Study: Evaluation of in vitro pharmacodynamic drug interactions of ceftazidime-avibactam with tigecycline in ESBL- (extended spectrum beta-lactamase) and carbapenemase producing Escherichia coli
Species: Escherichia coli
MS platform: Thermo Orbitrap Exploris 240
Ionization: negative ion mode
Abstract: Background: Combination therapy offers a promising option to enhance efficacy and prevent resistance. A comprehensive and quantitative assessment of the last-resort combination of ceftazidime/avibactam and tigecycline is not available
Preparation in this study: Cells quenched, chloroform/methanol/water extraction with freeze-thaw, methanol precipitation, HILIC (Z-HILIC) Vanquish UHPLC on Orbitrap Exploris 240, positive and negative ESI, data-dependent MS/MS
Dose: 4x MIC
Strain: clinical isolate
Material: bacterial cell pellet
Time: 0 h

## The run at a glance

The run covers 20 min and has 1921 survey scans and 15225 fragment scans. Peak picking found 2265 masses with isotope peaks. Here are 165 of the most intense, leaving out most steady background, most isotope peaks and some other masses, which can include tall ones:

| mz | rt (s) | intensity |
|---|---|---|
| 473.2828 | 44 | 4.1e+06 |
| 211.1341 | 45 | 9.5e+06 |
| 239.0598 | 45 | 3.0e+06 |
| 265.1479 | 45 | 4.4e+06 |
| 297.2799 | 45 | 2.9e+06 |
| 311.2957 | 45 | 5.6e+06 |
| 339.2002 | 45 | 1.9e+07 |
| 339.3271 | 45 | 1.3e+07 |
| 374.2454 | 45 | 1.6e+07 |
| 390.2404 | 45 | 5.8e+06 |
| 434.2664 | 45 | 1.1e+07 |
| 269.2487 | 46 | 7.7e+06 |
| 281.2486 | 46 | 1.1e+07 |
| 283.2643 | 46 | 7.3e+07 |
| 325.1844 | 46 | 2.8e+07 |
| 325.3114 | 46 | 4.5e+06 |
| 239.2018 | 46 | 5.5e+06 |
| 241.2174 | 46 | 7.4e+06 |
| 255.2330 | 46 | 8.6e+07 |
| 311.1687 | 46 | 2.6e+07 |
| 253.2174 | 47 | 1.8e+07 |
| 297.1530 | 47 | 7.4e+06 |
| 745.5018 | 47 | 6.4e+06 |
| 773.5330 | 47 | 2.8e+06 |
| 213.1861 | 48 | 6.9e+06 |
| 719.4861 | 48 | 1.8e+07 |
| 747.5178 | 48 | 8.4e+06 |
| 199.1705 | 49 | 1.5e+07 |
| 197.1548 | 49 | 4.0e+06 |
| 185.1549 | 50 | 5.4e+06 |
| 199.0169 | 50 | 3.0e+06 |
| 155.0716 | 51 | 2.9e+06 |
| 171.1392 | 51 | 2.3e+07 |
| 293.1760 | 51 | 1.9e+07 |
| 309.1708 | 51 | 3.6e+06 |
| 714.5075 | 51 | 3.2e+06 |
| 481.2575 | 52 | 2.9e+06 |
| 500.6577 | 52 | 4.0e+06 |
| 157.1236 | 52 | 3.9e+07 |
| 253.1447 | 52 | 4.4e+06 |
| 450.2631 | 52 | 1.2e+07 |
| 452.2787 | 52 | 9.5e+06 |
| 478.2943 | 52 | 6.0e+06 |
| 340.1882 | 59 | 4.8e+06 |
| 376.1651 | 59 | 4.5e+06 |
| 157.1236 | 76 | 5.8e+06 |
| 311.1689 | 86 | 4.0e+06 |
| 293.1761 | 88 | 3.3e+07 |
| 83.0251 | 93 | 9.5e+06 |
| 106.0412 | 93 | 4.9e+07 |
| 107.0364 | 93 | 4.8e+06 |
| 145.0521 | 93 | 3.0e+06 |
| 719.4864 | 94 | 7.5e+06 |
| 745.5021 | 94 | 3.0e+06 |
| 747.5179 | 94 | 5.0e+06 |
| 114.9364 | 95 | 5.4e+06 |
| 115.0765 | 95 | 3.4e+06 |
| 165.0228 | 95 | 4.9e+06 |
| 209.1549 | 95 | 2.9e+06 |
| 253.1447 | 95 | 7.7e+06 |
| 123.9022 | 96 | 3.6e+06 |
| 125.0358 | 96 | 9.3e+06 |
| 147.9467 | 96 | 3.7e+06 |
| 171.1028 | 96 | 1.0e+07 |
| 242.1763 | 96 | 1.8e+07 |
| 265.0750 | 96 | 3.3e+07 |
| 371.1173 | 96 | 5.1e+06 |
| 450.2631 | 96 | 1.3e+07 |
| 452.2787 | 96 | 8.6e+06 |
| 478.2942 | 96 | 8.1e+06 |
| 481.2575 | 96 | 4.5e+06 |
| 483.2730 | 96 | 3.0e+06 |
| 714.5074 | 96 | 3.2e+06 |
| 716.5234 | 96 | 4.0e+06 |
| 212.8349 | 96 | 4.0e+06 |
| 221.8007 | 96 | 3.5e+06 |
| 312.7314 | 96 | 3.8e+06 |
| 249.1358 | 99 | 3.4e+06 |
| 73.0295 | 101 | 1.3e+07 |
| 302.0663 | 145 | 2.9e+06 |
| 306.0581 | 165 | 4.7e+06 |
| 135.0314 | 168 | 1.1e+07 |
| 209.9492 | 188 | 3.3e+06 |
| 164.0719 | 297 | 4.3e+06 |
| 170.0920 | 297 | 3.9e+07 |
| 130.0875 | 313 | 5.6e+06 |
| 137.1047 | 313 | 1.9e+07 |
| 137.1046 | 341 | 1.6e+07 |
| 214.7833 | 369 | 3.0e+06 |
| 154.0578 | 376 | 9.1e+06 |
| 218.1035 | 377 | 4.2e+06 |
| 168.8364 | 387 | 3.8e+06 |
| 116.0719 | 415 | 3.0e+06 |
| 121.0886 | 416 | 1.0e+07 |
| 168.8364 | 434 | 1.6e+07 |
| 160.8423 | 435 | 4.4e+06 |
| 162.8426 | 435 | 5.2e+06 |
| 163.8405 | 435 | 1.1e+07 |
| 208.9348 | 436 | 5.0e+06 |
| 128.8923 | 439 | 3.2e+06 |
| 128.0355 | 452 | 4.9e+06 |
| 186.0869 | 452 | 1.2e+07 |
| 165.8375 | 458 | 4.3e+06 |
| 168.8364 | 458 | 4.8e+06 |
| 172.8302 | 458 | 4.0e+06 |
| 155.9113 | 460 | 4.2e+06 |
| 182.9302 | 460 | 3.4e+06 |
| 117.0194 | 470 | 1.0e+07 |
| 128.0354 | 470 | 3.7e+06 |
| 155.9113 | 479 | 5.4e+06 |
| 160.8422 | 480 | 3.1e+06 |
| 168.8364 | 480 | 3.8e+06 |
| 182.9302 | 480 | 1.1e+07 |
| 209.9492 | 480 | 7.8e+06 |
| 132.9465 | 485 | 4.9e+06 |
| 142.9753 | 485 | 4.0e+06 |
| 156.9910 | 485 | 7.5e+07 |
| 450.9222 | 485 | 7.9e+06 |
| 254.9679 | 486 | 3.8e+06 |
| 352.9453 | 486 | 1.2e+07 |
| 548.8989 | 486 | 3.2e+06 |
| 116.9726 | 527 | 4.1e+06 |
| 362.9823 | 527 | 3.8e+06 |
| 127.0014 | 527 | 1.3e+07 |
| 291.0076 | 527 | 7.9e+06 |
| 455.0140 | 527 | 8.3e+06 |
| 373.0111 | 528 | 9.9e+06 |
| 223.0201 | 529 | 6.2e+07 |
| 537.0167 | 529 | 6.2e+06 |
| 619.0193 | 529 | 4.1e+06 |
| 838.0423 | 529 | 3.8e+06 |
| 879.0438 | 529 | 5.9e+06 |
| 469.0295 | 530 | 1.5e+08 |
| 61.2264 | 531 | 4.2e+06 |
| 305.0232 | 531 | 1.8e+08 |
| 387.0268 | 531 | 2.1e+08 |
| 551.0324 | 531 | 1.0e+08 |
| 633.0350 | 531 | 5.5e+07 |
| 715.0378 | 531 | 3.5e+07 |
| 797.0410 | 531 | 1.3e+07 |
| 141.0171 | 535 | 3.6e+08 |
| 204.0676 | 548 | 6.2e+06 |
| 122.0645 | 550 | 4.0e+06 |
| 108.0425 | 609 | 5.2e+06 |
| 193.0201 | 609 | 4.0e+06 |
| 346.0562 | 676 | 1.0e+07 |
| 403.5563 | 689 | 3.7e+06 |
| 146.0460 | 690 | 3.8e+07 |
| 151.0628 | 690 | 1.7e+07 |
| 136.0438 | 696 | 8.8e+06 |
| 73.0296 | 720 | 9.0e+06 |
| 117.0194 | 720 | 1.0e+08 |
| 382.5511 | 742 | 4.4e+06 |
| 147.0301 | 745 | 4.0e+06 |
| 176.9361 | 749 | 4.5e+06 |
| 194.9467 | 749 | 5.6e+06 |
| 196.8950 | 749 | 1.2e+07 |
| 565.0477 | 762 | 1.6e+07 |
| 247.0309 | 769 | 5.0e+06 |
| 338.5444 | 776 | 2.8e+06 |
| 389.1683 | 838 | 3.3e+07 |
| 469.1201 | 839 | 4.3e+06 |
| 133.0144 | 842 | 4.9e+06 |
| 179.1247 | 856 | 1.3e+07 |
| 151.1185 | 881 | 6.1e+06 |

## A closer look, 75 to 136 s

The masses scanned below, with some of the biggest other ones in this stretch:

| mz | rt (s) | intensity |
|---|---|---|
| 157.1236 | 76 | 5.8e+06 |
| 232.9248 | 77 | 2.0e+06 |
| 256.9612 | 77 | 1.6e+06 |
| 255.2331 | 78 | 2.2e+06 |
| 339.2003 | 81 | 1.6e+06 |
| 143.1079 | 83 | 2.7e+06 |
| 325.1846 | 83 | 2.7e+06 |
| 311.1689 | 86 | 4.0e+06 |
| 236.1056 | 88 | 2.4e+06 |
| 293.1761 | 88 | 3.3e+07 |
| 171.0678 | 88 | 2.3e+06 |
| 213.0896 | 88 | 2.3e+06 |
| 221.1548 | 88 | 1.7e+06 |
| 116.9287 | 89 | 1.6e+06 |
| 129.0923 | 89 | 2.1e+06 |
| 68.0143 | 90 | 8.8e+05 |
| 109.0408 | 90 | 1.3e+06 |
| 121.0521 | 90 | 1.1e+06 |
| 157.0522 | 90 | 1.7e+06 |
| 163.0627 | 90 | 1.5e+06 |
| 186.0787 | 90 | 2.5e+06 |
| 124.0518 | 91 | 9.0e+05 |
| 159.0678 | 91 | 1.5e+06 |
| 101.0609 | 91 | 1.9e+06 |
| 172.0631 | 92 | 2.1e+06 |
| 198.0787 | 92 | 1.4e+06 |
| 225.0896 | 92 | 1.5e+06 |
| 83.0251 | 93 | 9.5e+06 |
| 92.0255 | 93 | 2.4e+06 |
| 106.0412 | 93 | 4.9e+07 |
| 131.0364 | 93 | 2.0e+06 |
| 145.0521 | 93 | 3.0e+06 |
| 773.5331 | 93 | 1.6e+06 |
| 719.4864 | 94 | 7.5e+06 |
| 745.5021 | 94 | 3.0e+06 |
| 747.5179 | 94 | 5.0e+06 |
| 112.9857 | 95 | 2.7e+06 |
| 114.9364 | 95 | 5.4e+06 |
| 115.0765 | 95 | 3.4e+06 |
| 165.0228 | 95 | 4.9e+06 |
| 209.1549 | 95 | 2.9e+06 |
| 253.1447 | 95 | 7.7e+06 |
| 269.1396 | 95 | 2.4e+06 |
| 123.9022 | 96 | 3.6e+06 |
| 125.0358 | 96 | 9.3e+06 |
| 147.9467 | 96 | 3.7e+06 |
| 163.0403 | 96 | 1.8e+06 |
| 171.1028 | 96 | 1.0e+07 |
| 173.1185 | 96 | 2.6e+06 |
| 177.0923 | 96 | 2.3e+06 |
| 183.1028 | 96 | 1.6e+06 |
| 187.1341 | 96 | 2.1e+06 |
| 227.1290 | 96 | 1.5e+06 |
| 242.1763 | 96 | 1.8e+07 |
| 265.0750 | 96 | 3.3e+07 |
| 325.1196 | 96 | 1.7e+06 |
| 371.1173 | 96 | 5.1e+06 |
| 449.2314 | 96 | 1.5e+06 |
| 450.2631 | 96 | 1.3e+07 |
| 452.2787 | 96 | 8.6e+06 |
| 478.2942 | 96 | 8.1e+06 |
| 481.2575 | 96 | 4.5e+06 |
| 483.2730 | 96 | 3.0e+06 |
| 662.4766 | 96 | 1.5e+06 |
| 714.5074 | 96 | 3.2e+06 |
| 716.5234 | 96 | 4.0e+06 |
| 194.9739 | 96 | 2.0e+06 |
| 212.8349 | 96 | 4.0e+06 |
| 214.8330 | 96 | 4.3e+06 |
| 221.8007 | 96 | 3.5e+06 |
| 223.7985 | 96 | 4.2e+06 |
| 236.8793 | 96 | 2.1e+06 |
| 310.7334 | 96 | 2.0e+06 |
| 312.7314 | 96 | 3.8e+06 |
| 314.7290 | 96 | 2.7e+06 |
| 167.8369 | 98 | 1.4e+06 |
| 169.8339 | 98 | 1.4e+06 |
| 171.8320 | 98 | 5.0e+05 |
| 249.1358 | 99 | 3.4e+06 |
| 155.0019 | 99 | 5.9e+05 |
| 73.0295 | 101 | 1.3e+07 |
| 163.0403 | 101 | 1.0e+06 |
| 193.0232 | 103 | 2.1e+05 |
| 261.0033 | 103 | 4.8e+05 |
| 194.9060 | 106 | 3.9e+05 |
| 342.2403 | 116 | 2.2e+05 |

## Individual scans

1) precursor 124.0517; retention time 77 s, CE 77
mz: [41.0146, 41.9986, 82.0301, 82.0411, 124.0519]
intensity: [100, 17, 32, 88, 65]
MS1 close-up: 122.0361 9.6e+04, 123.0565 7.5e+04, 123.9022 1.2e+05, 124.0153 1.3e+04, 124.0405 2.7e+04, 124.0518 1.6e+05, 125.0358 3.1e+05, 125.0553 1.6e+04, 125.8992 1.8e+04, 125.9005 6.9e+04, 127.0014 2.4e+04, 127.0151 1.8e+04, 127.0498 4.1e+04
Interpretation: The ion is C5H6N3O-. Estimated probability 1.00.
Peaks:
- 41.9986 = CNO-
- 82.0301 = C4H4NO-
- 82.0411 = C3H4N3-
- 124.0519 = precursor

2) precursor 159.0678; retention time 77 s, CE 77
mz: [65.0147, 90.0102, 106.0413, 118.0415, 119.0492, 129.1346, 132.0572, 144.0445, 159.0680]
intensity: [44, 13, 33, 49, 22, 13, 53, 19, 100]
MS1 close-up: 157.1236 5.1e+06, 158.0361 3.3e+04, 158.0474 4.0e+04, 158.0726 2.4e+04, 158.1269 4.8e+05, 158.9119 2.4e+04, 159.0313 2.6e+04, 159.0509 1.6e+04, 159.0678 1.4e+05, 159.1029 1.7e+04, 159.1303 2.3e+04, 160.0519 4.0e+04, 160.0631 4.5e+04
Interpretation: The ion is C8H7N4-. Estimated probability 1.00.
Peaks:
- 65.0147 = C3HN2-
- 90.0102 = C4N3-
- 106.0413 = C5H4N3-
- 118.0415 = C6H4N3-
- 119.0492 = C6H5N3-•
- 132.0572 = C7H6N3-
- 144.0445 = C7H4N4-•
- 159.0680 = precursor

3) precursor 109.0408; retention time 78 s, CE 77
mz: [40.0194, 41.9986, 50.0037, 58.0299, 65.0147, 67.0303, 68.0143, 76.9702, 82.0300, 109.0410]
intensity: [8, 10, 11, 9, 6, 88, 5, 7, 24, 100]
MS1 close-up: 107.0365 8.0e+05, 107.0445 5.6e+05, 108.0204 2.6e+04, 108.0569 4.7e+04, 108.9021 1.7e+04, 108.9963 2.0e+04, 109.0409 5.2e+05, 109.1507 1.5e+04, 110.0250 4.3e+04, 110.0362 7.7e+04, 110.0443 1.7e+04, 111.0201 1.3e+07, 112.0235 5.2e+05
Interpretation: C5H5N2O-; most likely C5H6N2O as [M-H]-. No structure assigned. Estimated probability 0.99.
Ranked candidates for C5H6N2O [M-H]-:
- N-[(Z)-2-cyanoethenyl]acetamide, CC(=O)NC=CC#N (0.31)
- N-(1-cyanoethenyl)acetamide, C=C(C#N)NC(C)=O (0.08)
- something else (0.61)
Peaks:
- 40.0194 = C2H2N-
- 41.9986 = CNO-
- 50.0037 = C3N-
- 65.0147 = C3HN2-
- 67.0303 = C3H3N2-
- 68.0143 = C3H2NO-
- 82.0300 = C4H4NO-
- 109.0410 = precursor

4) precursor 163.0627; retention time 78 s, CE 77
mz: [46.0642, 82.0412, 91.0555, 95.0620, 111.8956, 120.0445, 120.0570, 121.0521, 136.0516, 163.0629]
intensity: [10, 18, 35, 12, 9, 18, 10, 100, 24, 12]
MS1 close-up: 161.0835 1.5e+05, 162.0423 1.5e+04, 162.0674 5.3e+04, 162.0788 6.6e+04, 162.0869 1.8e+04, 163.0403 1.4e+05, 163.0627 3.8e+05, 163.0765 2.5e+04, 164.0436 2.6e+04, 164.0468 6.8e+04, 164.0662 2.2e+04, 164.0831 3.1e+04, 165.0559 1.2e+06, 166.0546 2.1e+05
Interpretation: C7H7N4O-; most likely C7H8N4O as [M-H]-. No structure assigned. Estimated probability 0.93.
Ranked candidates for C7H8N4O [M-H]-:
- 2,5-dimethyl-1H-[1,2,4]triazolo[1,5-a]pyrimidin-7-one, Cc1cc(=O)n2[nH]c(C)nc2n1 (0.13)
- 2-amino-5-methyl-6H-pyrazolo[1,5-a]pyrimidin-7-one, CC1=Nc2cc(N)nn2C(=O)C1 (0.03)
- something else (0.84)
Peaks:
- 82.0412 = C3H4N3-
- 95.0620 = C5H7N2-
- 120.0445 = C5H4N4-•
- 120.0570 = C6H6N3-
- 121.0521 = C5H5N4-
- 136.0516 = C6H6N3O-
- 163.0629 = precursor

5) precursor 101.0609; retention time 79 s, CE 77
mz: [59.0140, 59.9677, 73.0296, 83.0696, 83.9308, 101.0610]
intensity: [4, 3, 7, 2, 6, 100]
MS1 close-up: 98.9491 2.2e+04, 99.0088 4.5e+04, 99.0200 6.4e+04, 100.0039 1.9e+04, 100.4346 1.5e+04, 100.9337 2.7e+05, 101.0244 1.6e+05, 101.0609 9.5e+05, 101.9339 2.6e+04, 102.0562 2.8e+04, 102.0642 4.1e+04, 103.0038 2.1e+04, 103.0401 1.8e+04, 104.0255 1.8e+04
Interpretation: C5H9O2-; most likely C5H10O2 as [M-H]-. No structure assigned. Estimated probability 0.98.
Ranked candidates for C5H10O2 [M-H]-:
- Pivalic acid, CC(C)(C)C(=O)O (0.17)
- 2-methylbutanoate, CCC(C)C(=O)O (0.09)
- Ethyl propionate, CCOC(=O)CC (0.06)
- Methyl butyrate, CCCC(=O)OC (0.05)
- something else (0.63)
Peaks:
- 59.0140 = C2H3O2-
- 73.0296 = C3H5O2-
- 101.0610 = precursor

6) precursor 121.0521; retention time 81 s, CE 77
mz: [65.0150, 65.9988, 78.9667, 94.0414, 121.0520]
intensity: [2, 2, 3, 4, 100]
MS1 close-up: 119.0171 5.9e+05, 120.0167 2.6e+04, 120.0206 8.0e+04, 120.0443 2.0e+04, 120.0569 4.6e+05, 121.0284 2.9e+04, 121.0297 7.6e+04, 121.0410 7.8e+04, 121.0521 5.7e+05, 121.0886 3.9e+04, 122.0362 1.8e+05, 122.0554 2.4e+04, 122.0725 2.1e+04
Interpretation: C5H5N4-; most likely C5H6N4 as [M-H]-. No structure assigned. Estimated probability 0.83.
Ranked candidates for C5H6N4 [M-H]-:
- 3-amino-5-methyl-1H-pyrazole-4-carbonitrile, Cc1[nH]nc(N)c1C#N (0.08)
- 2-(5-methyl-1H-1,2,4-triazol-3-yl)acetonitrile, Cc1nc(CC#N)n[nH]1 (0.04)
- something else (0.88)
Peaks:
- 65.0150 = C3HN2-
- 94.0414 = C4H4N3-
- 121.0520 = precursor

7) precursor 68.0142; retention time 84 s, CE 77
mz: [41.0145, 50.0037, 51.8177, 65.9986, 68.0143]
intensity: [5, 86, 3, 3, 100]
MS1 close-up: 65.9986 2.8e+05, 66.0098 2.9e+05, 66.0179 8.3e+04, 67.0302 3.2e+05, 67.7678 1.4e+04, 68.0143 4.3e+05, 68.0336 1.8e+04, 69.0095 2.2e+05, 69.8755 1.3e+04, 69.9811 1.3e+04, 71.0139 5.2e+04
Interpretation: C3H2NO-; most likely C3H3NO as [M-H]-. No structure assigned. Estimated probability 0.97.
Ranked candidates for C3H3NO [M-H]-:
- Propiolamide, C#CC(N)=O (0.10)
- 3-oxopropanenitrile, N#CCC=O (0.08)
- 2-aminocycloprop-2-en-1-one, Nc1cc1=O (0.07)
- Acetyl cyanide, CC(=O)C#N (0.06)
- something else (0.69)
Peaks:
- 50.0037 = C3N-
- 68.0143 = precursor

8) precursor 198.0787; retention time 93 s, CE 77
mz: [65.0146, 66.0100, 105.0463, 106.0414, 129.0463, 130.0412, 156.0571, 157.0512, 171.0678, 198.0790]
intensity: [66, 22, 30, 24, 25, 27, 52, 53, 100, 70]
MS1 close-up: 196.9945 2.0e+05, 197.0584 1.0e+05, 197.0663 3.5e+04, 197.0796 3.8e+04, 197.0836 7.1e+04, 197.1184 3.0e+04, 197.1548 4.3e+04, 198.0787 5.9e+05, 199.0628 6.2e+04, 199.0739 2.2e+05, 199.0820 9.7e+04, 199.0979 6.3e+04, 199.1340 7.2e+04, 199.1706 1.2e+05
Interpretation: Ion formula probably C10H8N5-. Estimated probability 0.62.
Peaks:
- 65.0146 = C3HN2-
- 105.0463 = C6H5N2-
- 106.0414 = C5H4N3-
- 129.0463 = C8H5N2-
- 130.0412 = C7H4N3-
- 156.0571 = C9H6N3-
- 157.0512 = C8H5N4-
- 171.0678 = C9H7N4-
- 198.0790 = precursor

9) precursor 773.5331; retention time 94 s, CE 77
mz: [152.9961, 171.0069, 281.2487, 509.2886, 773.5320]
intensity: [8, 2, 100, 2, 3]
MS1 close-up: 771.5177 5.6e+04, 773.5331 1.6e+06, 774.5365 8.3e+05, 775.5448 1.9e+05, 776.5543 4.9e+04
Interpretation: C42H78O10P-; most likely C42H79O10P as [M-H]-. No structure assigned. Estimated probability 0.93. Class: Glycerophospholipids.
Peaks:
- 152.9961 = C3H6O5P-
- 281.2487 = C18H33O2-
- 773.5320 = precursor

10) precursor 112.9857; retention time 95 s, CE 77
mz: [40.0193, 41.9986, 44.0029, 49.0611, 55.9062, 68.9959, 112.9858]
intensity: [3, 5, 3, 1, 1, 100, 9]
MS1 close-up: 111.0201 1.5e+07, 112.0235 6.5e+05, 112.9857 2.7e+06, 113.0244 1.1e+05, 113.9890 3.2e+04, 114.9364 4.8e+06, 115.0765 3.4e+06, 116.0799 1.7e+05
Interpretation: Tentatively Trifluoroacetic acid, O=C(O)C(F)(F)F or a related isomer (C2HF3O2, [M-H]-). Estimated probability 0.52.
Ranked candidates for C2HF3O2 [M-H]-:
- Trifluoroacetic acid, O=C(O)C(F)(F)F (0.49)
- something else (0.51)
Peaks:
- 68.9959 = CF3-
- 112.9858 = precursor

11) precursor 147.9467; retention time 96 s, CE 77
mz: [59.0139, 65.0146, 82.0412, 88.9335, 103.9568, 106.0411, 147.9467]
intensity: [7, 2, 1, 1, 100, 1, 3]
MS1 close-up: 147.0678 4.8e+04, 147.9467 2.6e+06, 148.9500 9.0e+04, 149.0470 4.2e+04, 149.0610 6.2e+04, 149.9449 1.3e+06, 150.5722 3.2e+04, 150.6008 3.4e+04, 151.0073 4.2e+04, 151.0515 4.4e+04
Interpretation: Likely inorganic or metal-containing ion. Estimated probability 0.80.

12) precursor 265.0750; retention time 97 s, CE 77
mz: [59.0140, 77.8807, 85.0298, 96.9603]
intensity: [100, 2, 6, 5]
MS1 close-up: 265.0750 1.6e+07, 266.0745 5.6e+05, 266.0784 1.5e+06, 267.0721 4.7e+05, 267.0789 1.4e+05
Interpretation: C10H17O6S-; most likely C10H18O6S as [M-H]-. No structure assigned. This scan alone may not settle the call. Estimated probability 0.72.
Peaks:
- 59.0140 = C2H3O2-
- 85.0298 = C4H5O2-
- 96.9603 = HO4S-

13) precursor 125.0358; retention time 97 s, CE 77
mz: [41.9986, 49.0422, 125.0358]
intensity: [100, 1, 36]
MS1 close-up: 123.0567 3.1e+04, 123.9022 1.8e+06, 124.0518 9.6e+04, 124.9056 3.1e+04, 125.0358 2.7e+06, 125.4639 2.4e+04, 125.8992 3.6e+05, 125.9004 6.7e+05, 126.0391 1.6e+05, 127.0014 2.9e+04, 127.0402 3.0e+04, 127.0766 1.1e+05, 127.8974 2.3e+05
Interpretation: The ion is C5H5N2O2-. Estimated probability 0.96.
Ranked candidates for C5H6N2O2 [M-H]-:
- Thymine, Cc1cnc(O)nc1O (0.37)
- something else (0.63)
Peaks:
- 41.9986 = CNO-
- 125.0358 = precursor

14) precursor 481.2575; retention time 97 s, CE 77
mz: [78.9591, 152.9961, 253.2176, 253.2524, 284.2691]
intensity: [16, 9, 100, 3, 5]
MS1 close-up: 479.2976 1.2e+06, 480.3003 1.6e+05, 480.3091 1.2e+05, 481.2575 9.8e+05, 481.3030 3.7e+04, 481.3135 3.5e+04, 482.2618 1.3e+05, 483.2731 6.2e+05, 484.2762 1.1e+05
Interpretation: Likely the lipid LPG 16:1 (C22H43O9P, [M-H]-). Estimated probability 0.86.
Peaks:
- 78.9591 = O3P-
- 152.9961 = C3H6O5P-
- 253.2176 = C16H29O2-

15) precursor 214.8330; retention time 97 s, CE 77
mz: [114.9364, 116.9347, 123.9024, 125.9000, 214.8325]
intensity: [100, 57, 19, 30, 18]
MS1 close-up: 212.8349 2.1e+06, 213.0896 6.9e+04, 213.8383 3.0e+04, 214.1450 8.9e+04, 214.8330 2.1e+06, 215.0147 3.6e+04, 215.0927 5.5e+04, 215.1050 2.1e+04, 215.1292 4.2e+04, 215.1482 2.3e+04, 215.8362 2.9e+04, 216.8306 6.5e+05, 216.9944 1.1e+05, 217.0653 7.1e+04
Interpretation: Likely inorganic or metal-containing ion. Estimated probability 0.80.

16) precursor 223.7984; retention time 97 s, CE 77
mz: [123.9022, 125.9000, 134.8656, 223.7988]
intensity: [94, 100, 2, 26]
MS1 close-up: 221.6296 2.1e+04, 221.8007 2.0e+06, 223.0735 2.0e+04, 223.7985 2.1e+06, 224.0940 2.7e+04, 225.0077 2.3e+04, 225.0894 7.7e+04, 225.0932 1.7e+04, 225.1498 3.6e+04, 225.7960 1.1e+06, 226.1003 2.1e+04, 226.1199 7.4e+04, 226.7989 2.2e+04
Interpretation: Likely inorganic or metal-containing ion. This scan alone may not settle the call. Estimated probability 0.78.

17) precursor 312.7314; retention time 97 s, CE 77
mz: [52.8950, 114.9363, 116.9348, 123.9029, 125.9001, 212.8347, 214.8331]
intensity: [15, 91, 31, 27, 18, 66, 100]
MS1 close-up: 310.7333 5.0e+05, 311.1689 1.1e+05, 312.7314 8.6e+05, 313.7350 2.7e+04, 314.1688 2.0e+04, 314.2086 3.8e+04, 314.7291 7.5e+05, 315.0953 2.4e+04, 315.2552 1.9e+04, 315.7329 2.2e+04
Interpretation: Likely inorganic or metal-containing ion. Estimated probability 0.80.

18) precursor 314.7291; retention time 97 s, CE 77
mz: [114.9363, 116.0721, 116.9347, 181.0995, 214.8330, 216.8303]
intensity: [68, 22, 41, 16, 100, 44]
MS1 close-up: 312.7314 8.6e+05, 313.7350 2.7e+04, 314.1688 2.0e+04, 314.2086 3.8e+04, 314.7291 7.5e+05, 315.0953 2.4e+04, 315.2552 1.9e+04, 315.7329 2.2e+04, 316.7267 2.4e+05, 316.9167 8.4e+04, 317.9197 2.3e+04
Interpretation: Likely inorganic or metal-containing ion. Estimated probability 0.80.

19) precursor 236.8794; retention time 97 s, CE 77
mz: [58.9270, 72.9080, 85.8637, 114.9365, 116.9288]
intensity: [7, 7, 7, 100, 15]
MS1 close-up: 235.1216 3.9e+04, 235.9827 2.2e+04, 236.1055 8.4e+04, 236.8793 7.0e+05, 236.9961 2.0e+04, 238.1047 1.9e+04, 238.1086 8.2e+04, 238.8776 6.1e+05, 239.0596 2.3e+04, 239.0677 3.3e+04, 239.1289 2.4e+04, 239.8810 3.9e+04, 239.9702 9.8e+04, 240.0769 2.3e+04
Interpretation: Likely inorganic or metal-containing ion. Estimated probability 0.65.

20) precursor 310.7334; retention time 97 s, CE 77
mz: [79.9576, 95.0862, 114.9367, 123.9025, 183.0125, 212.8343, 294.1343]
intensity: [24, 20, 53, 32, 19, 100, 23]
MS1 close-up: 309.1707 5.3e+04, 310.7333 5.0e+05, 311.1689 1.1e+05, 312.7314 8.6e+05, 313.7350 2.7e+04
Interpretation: Likely inorganic or metal-containing ion. Estimated probability 0.80.

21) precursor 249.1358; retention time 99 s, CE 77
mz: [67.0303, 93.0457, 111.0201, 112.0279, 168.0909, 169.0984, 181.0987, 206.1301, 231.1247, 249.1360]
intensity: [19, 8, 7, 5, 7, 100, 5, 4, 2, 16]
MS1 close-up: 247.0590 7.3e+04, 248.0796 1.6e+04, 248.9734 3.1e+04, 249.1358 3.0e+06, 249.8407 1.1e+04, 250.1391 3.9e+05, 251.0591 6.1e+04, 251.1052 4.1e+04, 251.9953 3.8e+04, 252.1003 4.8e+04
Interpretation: Tentatively Cyclo(histidyl-leucyl), CC(C)CC1NC(=O)C(Cc2cnc[nH]2)NC1=O or a related isomer (C12H18N4O2, [M-H]-). Estimated probability 0.67. Class: Carboxylic acids and derivatives.
Peaks:
- 67.0303 = C3H3N2-
- 93.0457 = C5H5N2-
- 111.0201 = C4H3N2O2-
- 169.0984 = C8H13N2O2-
- 181.0987 = C9H13N2O2-
- 249.1360 = precursor

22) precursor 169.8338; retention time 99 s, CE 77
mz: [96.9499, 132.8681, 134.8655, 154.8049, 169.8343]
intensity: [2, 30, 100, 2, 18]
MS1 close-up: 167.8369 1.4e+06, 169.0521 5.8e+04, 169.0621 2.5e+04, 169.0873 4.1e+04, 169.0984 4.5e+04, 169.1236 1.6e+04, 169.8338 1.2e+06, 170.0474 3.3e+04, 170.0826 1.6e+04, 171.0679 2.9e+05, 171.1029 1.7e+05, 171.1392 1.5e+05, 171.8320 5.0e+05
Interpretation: Likely inorganic or metal-containing ion. Estimated probability 0.65.

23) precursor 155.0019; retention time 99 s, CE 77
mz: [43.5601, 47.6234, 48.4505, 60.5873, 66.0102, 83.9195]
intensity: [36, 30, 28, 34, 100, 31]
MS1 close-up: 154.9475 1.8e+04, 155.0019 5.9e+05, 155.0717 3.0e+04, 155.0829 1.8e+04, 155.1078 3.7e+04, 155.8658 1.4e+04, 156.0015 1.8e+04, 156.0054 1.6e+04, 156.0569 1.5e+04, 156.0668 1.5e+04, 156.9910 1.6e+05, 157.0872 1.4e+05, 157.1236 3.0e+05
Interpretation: Ion formula probably C3H7O5S-. This scan alone may not settle the call. Some main peaks are unassigned, so the spectrum may be mixed.

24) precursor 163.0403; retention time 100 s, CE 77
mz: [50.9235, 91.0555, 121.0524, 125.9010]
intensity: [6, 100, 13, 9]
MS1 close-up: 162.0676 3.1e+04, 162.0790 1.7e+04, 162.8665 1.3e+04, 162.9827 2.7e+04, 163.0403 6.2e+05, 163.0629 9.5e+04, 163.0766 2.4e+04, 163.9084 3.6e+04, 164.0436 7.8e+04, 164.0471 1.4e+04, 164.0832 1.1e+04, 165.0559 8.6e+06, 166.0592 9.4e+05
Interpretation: C9H7O3-; most likely C9H8O3 as [M-H]-. No structure assigned. Estimated probability 0.89.
Ranked candidates for C9H8O3 [M-H]-:
- Phenylpyruvic acid, O=C(O)C(=O)Cc1ccccc1 (0.16)
- 3-[(Z)-but-2-enylidene]-4-methylideneoxolane-2,5-dione, C=C1C(=O)OC(=O)C1=CC=CC (0.03)
- something else (0.81)
Peaks:
- 91.0555 = C7H7-

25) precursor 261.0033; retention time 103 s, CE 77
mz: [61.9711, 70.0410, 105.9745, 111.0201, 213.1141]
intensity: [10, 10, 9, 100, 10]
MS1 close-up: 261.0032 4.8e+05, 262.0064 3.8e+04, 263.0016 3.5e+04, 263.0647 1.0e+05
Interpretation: Ranked ion formulas (unconfirmed): C6H6N4O6P- 0.17.

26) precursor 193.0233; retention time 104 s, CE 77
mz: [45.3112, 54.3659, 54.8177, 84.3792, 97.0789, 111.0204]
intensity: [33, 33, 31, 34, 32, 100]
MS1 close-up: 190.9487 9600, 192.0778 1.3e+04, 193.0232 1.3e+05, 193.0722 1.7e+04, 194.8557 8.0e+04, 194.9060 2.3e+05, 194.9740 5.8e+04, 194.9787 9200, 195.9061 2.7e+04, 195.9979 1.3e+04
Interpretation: Ion formula probably C6H6N2NaO4-. This ion alone may not settle the call. Some main peaks are unassigned, so the spectrum may be mixed.

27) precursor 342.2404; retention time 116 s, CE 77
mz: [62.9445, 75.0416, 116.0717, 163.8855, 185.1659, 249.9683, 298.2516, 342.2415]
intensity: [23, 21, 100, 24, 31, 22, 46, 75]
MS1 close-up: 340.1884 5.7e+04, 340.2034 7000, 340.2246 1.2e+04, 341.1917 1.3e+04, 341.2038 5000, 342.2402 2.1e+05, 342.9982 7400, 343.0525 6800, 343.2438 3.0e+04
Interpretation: Ion formula probably C17H32N3O4-.

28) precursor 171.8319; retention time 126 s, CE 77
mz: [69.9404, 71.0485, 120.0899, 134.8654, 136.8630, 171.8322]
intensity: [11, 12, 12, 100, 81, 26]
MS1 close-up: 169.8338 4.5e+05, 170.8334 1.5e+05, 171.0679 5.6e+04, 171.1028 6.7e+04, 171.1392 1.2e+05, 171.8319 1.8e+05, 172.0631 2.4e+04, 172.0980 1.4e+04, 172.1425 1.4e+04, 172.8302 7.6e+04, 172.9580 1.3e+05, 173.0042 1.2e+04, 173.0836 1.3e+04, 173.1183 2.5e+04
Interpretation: Likely inorganic or metal-containing ion. Estimated probability 0.65.

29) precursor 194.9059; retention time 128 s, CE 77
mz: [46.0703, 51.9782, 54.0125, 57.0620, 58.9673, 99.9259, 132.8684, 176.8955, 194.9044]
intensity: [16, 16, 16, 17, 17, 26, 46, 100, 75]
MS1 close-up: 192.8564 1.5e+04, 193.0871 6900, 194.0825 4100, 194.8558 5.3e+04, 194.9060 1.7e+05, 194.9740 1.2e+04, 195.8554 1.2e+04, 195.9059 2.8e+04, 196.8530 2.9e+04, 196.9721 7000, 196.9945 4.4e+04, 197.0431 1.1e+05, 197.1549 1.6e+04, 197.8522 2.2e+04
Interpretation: Likely inorganic or metal-containing ion. This scan alone may not settle the call. Estimated probability 0.78.

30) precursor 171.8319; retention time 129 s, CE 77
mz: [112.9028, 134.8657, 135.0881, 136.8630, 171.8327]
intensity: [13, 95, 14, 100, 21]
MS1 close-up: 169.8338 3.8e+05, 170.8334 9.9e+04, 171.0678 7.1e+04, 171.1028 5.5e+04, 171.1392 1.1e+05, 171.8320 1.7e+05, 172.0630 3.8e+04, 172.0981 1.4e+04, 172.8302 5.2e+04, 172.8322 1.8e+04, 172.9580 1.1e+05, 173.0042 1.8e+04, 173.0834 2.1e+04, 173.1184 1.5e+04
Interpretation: Likely inorganic or metal-containing ion. This scan alone may not settle the call. Estimated probability 0.78.

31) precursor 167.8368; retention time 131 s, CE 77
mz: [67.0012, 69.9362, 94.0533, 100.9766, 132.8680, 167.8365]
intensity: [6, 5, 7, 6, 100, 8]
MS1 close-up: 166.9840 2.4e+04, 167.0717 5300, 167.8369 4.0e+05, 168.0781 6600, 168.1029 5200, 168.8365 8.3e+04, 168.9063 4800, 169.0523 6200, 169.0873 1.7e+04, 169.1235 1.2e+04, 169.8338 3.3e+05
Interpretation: Likely inorganic or metal-containing ion. Estimated probability 0.65.

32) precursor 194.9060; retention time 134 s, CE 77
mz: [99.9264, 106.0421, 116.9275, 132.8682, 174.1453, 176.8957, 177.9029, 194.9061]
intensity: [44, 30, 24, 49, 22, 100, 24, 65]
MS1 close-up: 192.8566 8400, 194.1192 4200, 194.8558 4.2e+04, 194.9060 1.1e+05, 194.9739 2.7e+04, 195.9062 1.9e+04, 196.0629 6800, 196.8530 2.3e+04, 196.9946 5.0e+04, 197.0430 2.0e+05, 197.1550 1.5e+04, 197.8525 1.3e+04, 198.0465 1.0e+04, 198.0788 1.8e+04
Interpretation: Likely inorganic or metal-containing ion. Estimated probability 0.80.

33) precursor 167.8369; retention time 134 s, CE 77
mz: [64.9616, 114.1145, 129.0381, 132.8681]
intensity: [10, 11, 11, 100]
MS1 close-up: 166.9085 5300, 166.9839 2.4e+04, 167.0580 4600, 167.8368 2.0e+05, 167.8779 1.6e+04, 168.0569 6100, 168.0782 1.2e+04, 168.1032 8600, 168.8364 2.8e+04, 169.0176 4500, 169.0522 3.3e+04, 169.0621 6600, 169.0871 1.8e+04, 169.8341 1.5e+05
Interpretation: Likely inorganic or metal-containing ion. Estimated probability 0.65.

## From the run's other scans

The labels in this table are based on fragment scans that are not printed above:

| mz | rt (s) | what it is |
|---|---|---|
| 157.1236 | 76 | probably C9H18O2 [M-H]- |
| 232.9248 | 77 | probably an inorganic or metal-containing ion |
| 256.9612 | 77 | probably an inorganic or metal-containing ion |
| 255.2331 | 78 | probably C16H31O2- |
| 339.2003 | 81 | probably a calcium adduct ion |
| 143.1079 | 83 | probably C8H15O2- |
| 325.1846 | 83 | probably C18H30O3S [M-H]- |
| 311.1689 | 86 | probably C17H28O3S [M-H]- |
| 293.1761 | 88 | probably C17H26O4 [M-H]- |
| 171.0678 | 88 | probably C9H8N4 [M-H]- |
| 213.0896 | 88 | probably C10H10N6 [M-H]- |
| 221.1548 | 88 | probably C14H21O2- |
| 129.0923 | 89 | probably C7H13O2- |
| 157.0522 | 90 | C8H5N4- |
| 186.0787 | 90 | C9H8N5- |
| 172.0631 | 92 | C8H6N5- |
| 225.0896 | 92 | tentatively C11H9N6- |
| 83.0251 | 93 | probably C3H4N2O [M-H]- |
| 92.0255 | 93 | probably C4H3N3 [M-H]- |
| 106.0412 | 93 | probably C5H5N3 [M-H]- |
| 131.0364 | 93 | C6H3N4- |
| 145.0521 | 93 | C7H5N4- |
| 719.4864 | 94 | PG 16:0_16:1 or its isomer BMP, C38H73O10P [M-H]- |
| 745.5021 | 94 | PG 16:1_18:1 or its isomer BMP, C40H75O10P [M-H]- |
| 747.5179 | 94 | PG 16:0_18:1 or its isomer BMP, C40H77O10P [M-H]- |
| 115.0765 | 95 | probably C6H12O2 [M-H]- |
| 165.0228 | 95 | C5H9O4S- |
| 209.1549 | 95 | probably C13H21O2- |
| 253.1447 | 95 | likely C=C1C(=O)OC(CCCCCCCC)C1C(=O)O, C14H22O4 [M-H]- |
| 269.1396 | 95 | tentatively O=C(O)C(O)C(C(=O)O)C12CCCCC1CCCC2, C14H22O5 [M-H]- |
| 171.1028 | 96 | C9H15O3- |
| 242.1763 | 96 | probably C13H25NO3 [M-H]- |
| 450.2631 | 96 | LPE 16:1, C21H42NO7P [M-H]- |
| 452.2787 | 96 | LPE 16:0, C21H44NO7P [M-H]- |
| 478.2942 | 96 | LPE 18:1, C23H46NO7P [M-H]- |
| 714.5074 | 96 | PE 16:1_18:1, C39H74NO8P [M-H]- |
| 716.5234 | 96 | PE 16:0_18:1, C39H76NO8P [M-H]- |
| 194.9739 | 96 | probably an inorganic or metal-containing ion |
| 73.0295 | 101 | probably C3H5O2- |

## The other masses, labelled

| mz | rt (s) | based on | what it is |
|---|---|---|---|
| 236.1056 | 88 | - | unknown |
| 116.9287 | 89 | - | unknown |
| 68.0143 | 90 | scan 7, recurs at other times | probably C3H3NO [M-H]- (perhaps background, or a peak's tail) |
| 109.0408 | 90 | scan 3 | probably C5H6N2O [M-H]- |
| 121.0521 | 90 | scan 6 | probably C5H6N4 [M-H]- |
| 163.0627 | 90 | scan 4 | probably C7H8N4O [M-H]- |
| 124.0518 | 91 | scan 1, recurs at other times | C5H6N3O- (perhaps background, or a peak's tail) |
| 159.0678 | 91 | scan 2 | C8H7N4- |
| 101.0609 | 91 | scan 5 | probably C5H10O2 [M-H]- |
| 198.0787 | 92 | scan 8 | tentatively C10H8N5- |
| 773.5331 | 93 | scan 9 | probably C42H79O10P [M-H]- |
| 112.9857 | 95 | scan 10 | tentatively Trifluoroacetic acid or an isomer, C2HF3O2 [M-H]-, usually a lab contaminant |
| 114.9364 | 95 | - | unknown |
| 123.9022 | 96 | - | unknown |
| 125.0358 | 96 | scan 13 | C5H5N2O2- |
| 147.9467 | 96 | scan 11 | probably an inorganic or metal-containing ion |
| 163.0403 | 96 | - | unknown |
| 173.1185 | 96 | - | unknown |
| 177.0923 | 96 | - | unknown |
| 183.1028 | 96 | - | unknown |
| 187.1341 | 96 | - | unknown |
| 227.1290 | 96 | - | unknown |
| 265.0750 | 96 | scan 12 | probably C10H18O6S [M-H]- |
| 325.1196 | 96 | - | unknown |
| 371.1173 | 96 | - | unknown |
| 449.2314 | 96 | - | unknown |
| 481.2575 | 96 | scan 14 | likely LPG 16:1, C22H43O9P [M-H]- |
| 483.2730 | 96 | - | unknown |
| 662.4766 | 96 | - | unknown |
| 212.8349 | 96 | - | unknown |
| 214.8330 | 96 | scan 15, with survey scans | probably an isotope peak of 212.8349 |
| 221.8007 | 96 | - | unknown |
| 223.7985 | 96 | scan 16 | probably an inorganic or metal-containing ion |
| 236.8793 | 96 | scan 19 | probably an inorganic or metal-containing ion |
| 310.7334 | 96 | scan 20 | probably an inorganic or metal-containing ion |
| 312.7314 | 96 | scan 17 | probably an inorganic or metal-containing ion |
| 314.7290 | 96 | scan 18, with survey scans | probably an isotope peak of 312.7314 |
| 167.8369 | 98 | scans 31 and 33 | probably an inorganic or metal-containing ion |
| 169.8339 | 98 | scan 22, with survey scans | probably an isotope peak of 167.8369 |
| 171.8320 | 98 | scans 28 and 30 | probably an inorganic or metal-containing ion |
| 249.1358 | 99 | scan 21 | tentatively Cyclo(histidyl-leucyl) or an isomer, C12H18N4O2 [M-H]- |
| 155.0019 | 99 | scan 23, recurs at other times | tentatively C3H7O5S- (the spectrum may be mixed) (perhaps background, or a peak's tail) |
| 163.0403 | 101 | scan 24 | probably C9H8O3 [M-H]- |
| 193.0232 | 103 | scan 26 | tentatively C6H6N2NaO4- (the spectrum may be mixed) |
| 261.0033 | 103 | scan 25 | unknown |
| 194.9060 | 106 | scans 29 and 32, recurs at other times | probably an inorganic or metal-containing ion (perhaps background, or a peak's tail) |
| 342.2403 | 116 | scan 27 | tentatively C17H32N3O4- |